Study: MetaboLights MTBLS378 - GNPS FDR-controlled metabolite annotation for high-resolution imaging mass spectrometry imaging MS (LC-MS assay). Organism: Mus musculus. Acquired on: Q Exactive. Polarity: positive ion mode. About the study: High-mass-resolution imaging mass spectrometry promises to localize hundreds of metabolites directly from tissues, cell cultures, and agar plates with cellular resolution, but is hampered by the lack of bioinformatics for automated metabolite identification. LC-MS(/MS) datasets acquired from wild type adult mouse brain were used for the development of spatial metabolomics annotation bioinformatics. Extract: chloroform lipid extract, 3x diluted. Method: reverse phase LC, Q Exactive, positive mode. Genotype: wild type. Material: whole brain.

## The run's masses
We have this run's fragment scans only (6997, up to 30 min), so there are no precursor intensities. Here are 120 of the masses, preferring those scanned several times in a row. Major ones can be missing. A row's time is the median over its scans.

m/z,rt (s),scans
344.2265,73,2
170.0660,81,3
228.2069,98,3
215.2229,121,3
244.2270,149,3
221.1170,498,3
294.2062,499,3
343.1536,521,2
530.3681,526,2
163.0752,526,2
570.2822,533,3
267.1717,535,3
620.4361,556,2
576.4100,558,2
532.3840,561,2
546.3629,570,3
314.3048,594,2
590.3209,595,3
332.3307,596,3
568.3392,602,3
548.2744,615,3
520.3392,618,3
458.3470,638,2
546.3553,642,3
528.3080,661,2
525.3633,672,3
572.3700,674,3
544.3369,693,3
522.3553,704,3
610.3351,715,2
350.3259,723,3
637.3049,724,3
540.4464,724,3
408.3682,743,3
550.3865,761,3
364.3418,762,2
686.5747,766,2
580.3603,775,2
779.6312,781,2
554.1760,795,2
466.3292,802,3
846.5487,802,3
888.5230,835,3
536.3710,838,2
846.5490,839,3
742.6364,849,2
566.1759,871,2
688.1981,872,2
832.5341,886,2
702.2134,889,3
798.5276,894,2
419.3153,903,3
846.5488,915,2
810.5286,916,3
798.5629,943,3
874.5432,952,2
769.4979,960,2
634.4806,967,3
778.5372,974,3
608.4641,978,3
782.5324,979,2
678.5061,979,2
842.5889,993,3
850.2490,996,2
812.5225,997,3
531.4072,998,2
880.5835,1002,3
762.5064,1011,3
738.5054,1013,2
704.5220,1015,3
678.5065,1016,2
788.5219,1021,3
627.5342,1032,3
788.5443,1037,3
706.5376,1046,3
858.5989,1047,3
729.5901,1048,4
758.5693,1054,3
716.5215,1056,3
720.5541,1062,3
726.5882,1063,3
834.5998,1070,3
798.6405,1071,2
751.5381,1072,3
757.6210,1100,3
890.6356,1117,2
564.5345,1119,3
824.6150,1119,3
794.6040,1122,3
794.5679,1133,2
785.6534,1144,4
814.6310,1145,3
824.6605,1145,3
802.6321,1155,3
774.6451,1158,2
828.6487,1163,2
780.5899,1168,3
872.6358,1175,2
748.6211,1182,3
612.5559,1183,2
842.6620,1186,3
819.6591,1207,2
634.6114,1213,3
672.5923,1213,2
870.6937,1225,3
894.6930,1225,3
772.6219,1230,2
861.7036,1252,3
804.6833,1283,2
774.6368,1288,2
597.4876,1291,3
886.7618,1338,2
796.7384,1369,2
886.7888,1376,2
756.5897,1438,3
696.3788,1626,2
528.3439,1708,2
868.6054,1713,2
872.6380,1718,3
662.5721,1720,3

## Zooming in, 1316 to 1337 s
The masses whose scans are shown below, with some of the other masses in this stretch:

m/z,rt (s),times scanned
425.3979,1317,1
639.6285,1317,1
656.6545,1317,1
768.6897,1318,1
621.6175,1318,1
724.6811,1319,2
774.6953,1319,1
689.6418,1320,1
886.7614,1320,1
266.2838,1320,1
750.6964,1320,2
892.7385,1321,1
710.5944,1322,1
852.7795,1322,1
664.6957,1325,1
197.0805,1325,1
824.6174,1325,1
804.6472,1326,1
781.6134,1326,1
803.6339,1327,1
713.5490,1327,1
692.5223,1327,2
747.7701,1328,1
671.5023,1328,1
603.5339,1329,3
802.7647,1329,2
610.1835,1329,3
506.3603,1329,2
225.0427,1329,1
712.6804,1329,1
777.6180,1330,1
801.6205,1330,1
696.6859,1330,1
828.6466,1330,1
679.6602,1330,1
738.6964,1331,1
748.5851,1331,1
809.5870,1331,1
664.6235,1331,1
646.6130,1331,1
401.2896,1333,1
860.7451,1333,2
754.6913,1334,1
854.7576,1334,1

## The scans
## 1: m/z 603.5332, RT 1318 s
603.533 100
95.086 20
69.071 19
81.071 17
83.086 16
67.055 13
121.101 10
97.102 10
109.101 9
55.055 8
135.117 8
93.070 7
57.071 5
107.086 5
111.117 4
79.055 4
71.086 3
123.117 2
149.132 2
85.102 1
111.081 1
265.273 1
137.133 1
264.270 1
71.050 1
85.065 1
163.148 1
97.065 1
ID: Ranked ion formulas (unconfirmed): C39H71O4+ 0.82. If right, neutral C39H70O4, [M+H]+. Assuming C39H71O4+: fragments: 163.148 C12H19+, 149.132 C11H17+, 137.133 C10H17+, 135.117 C10H15+, 123.117 C9H15+, 121.101 C9H13+, 111.117 C8H15+, 111.081 C7H11O+, 109.101 C8H13+, 107.086 C8H11+, 97.102 C7H13+, 95.086 C7H11+, 93.070 C7H9+, 85.102 C6H13+, 85.065 C5H9O+, 83.086 C6H11+, 81.071 C6H9+, 79.055 C6H7+, 71.086 C5H11+, 71.050 C4H7O+, 69.071 C5H9+, 67.055 C5H7+, 57.071 C4H9+, 55.055 C4H7+.

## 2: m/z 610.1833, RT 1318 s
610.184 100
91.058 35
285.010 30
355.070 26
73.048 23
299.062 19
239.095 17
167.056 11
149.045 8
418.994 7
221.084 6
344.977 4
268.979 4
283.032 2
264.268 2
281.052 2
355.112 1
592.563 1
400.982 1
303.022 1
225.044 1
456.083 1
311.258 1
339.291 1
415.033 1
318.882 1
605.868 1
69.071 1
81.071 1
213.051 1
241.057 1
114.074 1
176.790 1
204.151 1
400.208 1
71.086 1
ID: Reads as siloxane background ion.

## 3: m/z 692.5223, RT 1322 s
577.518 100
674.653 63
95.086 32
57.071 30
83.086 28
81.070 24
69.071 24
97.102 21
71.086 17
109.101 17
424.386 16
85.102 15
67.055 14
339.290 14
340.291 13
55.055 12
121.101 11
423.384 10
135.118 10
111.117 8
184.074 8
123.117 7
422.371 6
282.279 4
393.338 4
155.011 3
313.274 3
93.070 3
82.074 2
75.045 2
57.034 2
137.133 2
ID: Ion formula C37H75NO8P+; adduct and structure open. Class: Glycerophospholipids.
Assigned peaks:
- 55.055 C4H7+
- 57.071 C4H9+
- 67.055 C5H7+
- 69.071 C5H9+
- 71.086 C5H11+
- 81.070 C6H9+
- 83.086 C6H11+
- 85.102 C6H13+
- 95.086 C7H11+
- 97.102 C7H13+
- 109.101 C8H13+
- 111.117 C8H15+
- 121.101 C9H13+
- 123.117 C9H15+
- 135.118 C10H15+
- 339.290 C21H39O3+
- 423.384 C27H51O3+

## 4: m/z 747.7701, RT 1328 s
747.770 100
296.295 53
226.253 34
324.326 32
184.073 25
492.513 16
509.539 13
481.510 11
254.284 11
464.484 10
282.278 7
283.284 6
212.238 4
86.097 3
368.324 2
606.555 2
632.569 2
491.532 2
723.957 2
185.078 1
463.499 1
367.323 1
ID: Ranked ion formulas (unconfirmed): C49H99N2O2+ 0.39. Small ions: 86.097 C5H12N+.

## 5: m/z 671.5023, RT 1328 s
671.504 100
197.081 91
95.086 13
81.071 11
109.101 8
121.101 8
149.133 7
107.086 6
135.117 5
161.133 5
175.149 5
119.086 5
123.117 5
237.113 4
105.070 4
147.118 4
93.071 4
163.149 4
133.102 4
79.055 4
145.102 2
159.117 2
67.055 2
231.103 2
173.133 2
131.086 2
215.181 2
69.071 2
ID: Ranked ion formulas (unconfirmed): C45H67O4+ 0.64. If right, neutral C45H66O4, [M+H]+. Assuming C45H67O4+: assigned ions: 237.113 C13H17O4+, 197.081 C10H13O4+, 175.149 C13H19+, 163.149 C12H19+, 161.133 C12H17+, 149.133 C11H17+, 147.118 C11H15+, 135.117 C10H15+, 133.102 C10H13+, 123.117 C9H15+, 121.101 C9H13+, 119.086 C9H11+, 109.101 C8H13+, 107.086 C8H11+, 105.070 C8H9+, 95.086 C7H11+, 93.071 C7H9+, 81.071 C6H9+.

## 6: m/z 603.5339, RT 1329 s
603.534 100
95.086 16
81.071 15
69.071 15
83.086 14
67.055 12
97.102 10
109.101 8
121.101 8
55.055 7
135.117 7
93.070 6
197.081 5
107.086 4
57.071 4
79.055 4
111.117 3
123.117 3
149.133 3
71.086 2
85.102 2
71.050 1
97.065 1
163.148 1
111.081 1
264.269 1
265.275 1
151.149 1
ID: Likely formula C39H72O5 ([M+H-H2O]+, ion C39H71O4+). Class: Glycerolipids.
Assigned peaks:
- 55.055 C4H7+
- 57.071 C4H9+
- 67.055 C5H7+
- 69.071 C5H9+
- 71.050 C4H7O+
- 71.086 C5H11+
- 79.055 C6H7+
- 81.071 C6H9+
- 83.086 C6H11+
- 85.102 C6H13+
- 93.070 C7H9+
- 95.086 C7H11+
- 97.065 C6H9O+
- 97.102 C7H13+
- 107.086 C8H11+
- 109.101 C8H13+
- 111.117 C8H15+
- 121.101 C9H13+
- 123.117 C9H15+
- 135.117 C10H15+
- 149.133 C11H17+
- 163.148 C12H19+
- 197.081 C10H13O4+
- 603.534 precursor

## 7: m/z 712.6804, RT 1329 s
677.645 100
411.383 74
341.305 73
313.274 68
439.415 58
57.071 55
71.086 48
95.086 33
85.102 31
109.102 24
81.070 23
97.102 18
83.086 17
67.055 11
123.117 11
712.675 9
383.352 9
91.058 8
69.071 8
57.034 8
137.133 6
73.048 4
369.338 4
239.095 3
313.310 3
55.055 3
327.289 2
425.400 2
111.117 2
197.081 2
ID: DG 41:0, C44H86O5, [M+NH4]+; diacylglycerol by its class-specific fragments. Sum composition; the individual chains are not resolved.
Assigned peaks:
- 57.034 C3H5O+
- 57.071 C4H9+
- 67.055 C5H7+
- 69.071 C5H9+
- 71.086 C5H11+
- 81.070 C6H9+
- 83.086 C6H11+
- 85.102 C6H13+
- 95.086 C7H11+
- 97.102 C7H13+
- 109.102 C8H13+
- 123.117 C9H15+
- 137.133 C10H17+
- 411.383 C26H51O3+
- 439.415 C28H55O3+
- 677.645 C44H85O4+ loss of H2O + NH3

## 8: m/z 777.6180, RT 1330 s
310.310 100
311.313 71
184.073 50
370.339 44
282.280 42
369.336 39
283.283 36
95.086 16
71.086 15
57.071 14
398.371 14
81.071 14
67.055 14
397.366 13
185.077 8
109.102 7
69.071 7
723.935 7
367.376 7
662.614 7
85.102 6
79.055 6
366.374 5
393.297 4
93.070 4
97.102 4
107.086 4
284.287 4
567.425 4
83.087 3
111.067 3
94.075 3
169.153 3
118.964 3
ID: Small ions: 109.102 C8H13+, 95.086 C7H11+, 85.102 C6H13+, 81.071 C6H9+, 79.055 C6H7+, 71.086 C5H11+, 69.071 C5H9+, 67.055 C5H7+, 57.071 C4H9+.

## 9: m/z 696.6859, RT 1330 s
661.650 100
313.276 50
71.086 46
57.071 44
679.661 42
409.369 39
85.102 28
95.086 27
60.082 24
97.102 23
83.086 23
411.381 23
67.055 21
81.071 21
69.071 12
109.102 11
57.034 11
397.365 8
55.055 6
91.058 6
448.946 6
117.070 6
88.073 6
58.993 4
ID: Ion formula probably C44H90NO4+.
Assigned peaks:
- 55.055 C4H7+
- 57.034 C3H5O+
- 57.071 C4H9+
- 67.055 C5H7+
- 69.071 C5H9+
- 71.086 C5H11+
- 81.071 C6H9+
- 83.086 C6H11+
- 85.102 C6H13+
- 95.086 C7H11+
- 97.102 C7H13+
- 109.102 C8H13+
- 117.070 C9H9+
- 313.276 C19H37O3+
- 661.650 C44H85O3+ loss of H2O + NH3
- 679.661 C44H87O4+ loss of NH3

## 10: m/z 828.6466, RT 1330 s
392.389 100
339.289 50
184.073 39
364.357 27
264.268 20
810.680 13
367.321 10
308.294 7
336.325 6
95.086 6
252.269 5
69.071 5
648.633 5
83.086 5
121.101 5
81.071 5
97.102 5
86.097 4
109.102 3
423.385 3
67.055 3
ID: Likely formula C47H90NO8P ([M+H]+, ion C47H91NO8P+). Class: Glycerophospholipids.
Assigned peaks:
- 69.071 C5H9+
- 81.071 C6H9+
- 83.086 C6H11+
- 86.097 C5H12N+
- 95.086 C7H11+
- 97.102 C7H13+
- 121.101 C9H13+
- 252.269 C17H34N+
- 339.289 C21H39O3+
- 364.357 C24H46NO+
- 367.321 C23H43O3+
- 392.389 C26H50NO+
- 648.633 C42H82NO3+ loss of C5H9O5P

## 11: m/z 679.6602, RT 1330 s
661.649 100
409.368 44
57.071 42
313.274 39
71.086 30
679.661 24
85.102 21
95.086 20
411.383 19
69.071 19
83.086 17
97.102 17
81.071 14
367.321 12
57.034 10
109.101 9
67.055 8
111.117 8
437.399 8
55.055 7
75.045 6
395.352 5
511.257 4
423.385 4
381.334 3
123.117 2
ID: Ion formula probably C44H87O4+. Class: Glycerolipids.
Assigned peaks:
- 55.055 C4H7+
- 57.034 C3H5O+
- 57.071 C4H9+
- 67.055 C5H7+
- 69.071 C5H9+
- 71.086 C5H11+
- 75.045 C3H7O2+
- 81.071 C6H9+
- 83.086 C6H11+
- 85.102 C6H13+
- 95.086 C7H11+
- 97.102 C7H13+
- 109.101 C8H13+
- 111.117 C8H15+
- 367.321 C23H43O3+
- 409.368 C26H49O3+
- 423.385 C27H51O3+
- 437.399 C28H53O3+
- 661.649 C44H85O3+ loss of H2O
- 679.661 precursor

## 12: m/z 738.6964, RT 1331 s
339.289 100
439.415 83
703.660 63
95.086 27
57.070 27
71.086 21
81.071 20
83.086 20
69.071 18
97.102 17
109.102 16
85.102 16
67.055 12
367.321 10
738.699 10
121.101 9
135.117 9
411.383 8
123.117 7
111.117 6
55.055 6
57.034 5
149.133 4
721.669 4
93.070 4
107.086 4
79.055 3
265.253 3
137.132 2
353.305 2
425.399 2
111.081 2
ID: DG 18:1_25:0, C46H88O5, [M+NH4]+; diacylglycerol by its class-specific fragments.
Assigned peaks:
- 55.055 C4H7+
- 57.034 C3H5O+
- 57.070 C4H9+
- 67.055 C5H7+
- 69.071 C5H9+
- 71.086 C5H11+
- 81.071 C6H9+
- 83.086 C6H11+
- 85.102 C6H13+
- 93.070 C7H9+
- 95.086 C7H11+
- 97.102 C7H13+
- 109.102 C8H13+
- 111.117 C8H15+
- 121.101 C9H13+
- 123.117 C9H15+
- 135.117 C10H15+
- 149.133 C11H17+
- 339.289 C21H39O3+
- 367.321 C23H43O3+
- 439.415 C28H55O3+
- 703.660 C46H87O4+ loss of H2O + NH3
- 738.699 precursor

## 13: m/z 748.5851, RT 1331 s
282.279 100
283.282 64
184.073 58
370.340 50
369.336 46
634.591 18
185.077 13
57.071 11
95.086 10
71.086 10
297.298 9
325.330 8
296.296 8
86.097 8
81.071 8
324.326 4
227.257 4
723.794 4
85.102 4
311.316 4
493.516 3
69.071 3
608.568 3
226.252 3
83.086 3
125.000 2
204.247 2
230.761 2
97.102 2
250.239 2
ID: Fragments are those of a phosphatidylcholine. Mass fits PC 33:0, C41H82NO8P, as [M+H]+. Only the total of carbons and double bonds is known.
Assigned peaks:
- 57.071 C4H9+
- 71.086 C5H11+
- 81.071 C6H9+
- 86.097 C5H12N+
- 95.086 C7H11+
- 296.296 C19H38NO+
- 369.336 C23H45O3+
- 634.591 C37H81NO4P+ loss of C4H2O4

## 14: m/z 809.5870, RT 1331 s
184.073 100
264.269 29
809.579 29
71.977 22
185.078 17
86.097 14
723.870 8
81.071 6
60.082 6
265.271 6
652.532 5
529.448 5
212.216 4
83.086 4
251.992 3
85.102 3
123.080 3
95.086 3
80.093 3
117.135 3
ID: Small ions: 86.097 C5H12N+, 81.071 C6H9+, 60.082 C3H10N+.

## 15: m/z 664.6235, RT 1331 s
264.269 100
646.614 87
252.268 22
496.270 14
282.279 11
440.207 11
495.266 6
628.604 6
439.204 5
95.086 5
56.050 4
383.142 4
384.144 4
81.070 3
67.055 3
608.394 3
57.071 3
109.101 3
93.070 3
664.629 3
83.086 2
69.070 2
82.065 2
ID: Likely formula C42H81NO4 ([M+H]+, ion C42H82NO4+).
Assigned peaks:
- 95.086 C7H11+
- 264.269 C18H34N+
- 628.604 C42H78NO2+ loss of 2 H2O
- 646.614 C42H80NO3+ loss of H2O
- 664.629 precursor

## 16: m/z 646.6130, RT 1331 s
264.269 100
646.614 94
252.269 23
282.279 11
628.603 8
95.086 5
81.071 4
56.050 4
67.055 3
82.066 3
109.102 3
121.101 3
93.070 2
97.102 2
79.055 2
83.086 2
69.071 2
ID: Comes out with scan 15, and together they fit one molecule, C42H81NO4, as [M+H]+ there and [M+H-H2O]+ here. Going by this scan only: Lipid: Cer 18:1;O2/24:2 (C42H79NO3, [M+H]+). Double-bond positions are not determined.
Assigned peaks:
- 81.071 C6H9+
- 95.086 C7H11+
- 252.269 C17H34N+
- 264.269 C18H34N+
- 628.603 C42H78NO2+ loss of H2O
- 646.614 precursor

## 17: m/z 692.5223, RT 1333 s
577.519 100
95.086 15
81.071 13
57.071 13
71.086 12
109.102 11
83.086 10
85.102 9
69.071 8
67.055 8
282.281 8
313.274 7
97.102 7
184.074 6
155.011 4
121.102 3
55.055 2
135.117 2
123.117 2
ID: Ion formula C37H75NO8P+; adduct and structure open. Class: Glycerophospholipids.
Assigned peaks:
- 57.071 C4H9+
- 67.055 C5H7+
- 69.071 C5H9+
- 71.086 C5H11+
- 81.071 C6H9+
- 83.086 C6H11+
- 85.102 C6H13+
- 95.086 C7H11+
- 97.102 C7H13+
- 109.102 C8H13+
- 282.281 C18H36NO+
- 313.274 C19H37O3+

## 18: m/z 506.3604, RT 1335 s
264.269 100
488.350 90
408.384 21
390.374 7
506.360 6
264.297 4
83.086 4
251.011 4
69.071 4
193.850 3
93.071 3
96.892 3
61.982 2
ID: Probably CerP 26:1;O2, C26H52NO6P, as [M+H]+.
Assigned peaks:
- 264.269 C18H34N+
- 408.384 C26H50NO2+ loss of H3PO4
- 488.350 C26H51NO5P+ loss of H2O
- 506.360 precursor

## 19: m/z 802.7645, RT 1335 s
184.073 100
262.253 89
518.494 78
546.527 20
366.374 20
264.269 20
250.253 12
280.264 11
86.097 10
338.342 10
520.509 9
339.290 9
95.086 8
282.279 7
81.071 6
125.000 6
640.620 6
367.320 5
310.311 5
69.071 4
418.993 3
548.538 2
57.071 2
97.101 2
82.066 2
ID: Small ions: 95.086 C7H11+, 86.097 C5H12N+, 81.071 C6H9+.

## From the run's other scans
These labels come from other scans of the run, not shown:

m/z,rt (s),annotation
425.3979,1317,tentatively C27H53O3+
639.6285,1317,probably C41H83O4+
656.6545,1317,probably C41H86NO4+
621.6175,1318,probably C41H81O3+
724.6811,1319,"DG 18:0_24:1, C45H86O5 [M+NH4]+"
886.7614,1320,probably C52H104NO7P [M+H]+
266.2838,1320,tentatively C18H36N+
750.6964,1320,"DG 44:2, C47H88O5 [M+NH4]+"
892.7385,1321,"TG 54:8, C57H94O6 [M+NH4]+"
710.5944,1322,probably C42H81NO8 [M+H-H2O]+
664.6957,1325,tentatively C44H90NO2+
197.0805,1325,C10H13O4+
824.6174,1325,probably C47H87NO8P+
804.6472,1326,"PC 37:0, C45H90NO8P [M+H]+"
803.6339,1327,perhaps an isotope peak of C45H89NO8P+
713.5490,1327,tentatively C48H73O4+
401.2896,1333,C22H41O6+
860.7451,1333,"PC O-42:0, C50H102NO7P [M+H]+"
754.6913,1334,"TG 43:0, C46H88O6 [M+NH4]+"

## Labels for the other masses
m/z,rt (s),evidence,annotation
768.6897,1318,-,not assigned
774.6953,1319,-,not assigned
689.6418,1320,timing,probably [M+H-H2O]+ of the molecule that gives 724.6811 (DG 18:0_24:1)
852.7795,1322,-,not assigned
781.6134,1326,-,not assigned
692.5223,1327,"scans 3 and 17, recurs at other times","C37H75NO8P+ (perhaps background, or a peak's tail)"
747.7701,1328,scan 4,not assigned
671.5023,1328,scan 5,not assigned
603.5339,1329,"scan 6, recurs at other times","probably C39H72O5 [M+H-H2O]+ (perhaps background, or a peak's tail)"
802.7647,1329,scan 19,not assigned
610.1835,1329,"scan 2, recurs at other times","probably a siloxane background ion (perhaps background, or a peak's tail)"
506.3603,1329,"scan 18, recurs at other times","likely CerP 26:1;O2, C26H52NO6P [M+H]+, often an added standard (perhaps background, or a peak's tail)"
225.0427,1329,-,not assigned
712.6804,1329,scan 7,"DG 41:0, C44H86O5 [M+NH4]+"
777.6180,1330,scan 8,not assigned
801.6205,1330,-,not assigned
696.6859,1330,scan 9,tentatively C44H90NO4+
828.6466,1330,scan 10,probably C47H90NO8P [M+H]+
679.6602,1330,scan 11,tentatively C44H87O4+
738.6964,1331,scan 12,"DG 18:1_25:0, C46H88O5 [M+NH4]+"
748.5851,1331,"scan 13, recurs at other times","PC 33:0, C41H82NO8P [M+H]+ (perhaps background, or a peak's tail)"
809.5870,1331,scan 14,not assigned
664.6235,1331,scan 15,probably C42H81NO4 [M+H]+
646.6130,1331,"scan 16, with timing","Cer 18:1;O2/24:2, C42H79NO3 [M+H]+, though it may just be [M+H-H2O]+ of the molecule that gives 664.6235 (C42H81NO4)"
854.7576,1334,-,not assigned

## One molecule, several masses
- At 1319 s, 2 masses probably come from one molecule, DG 18:0_24:1 (C45H86O5): 724.6811 [M+NH4]+ and 689.6418 [M+H-H2O]+.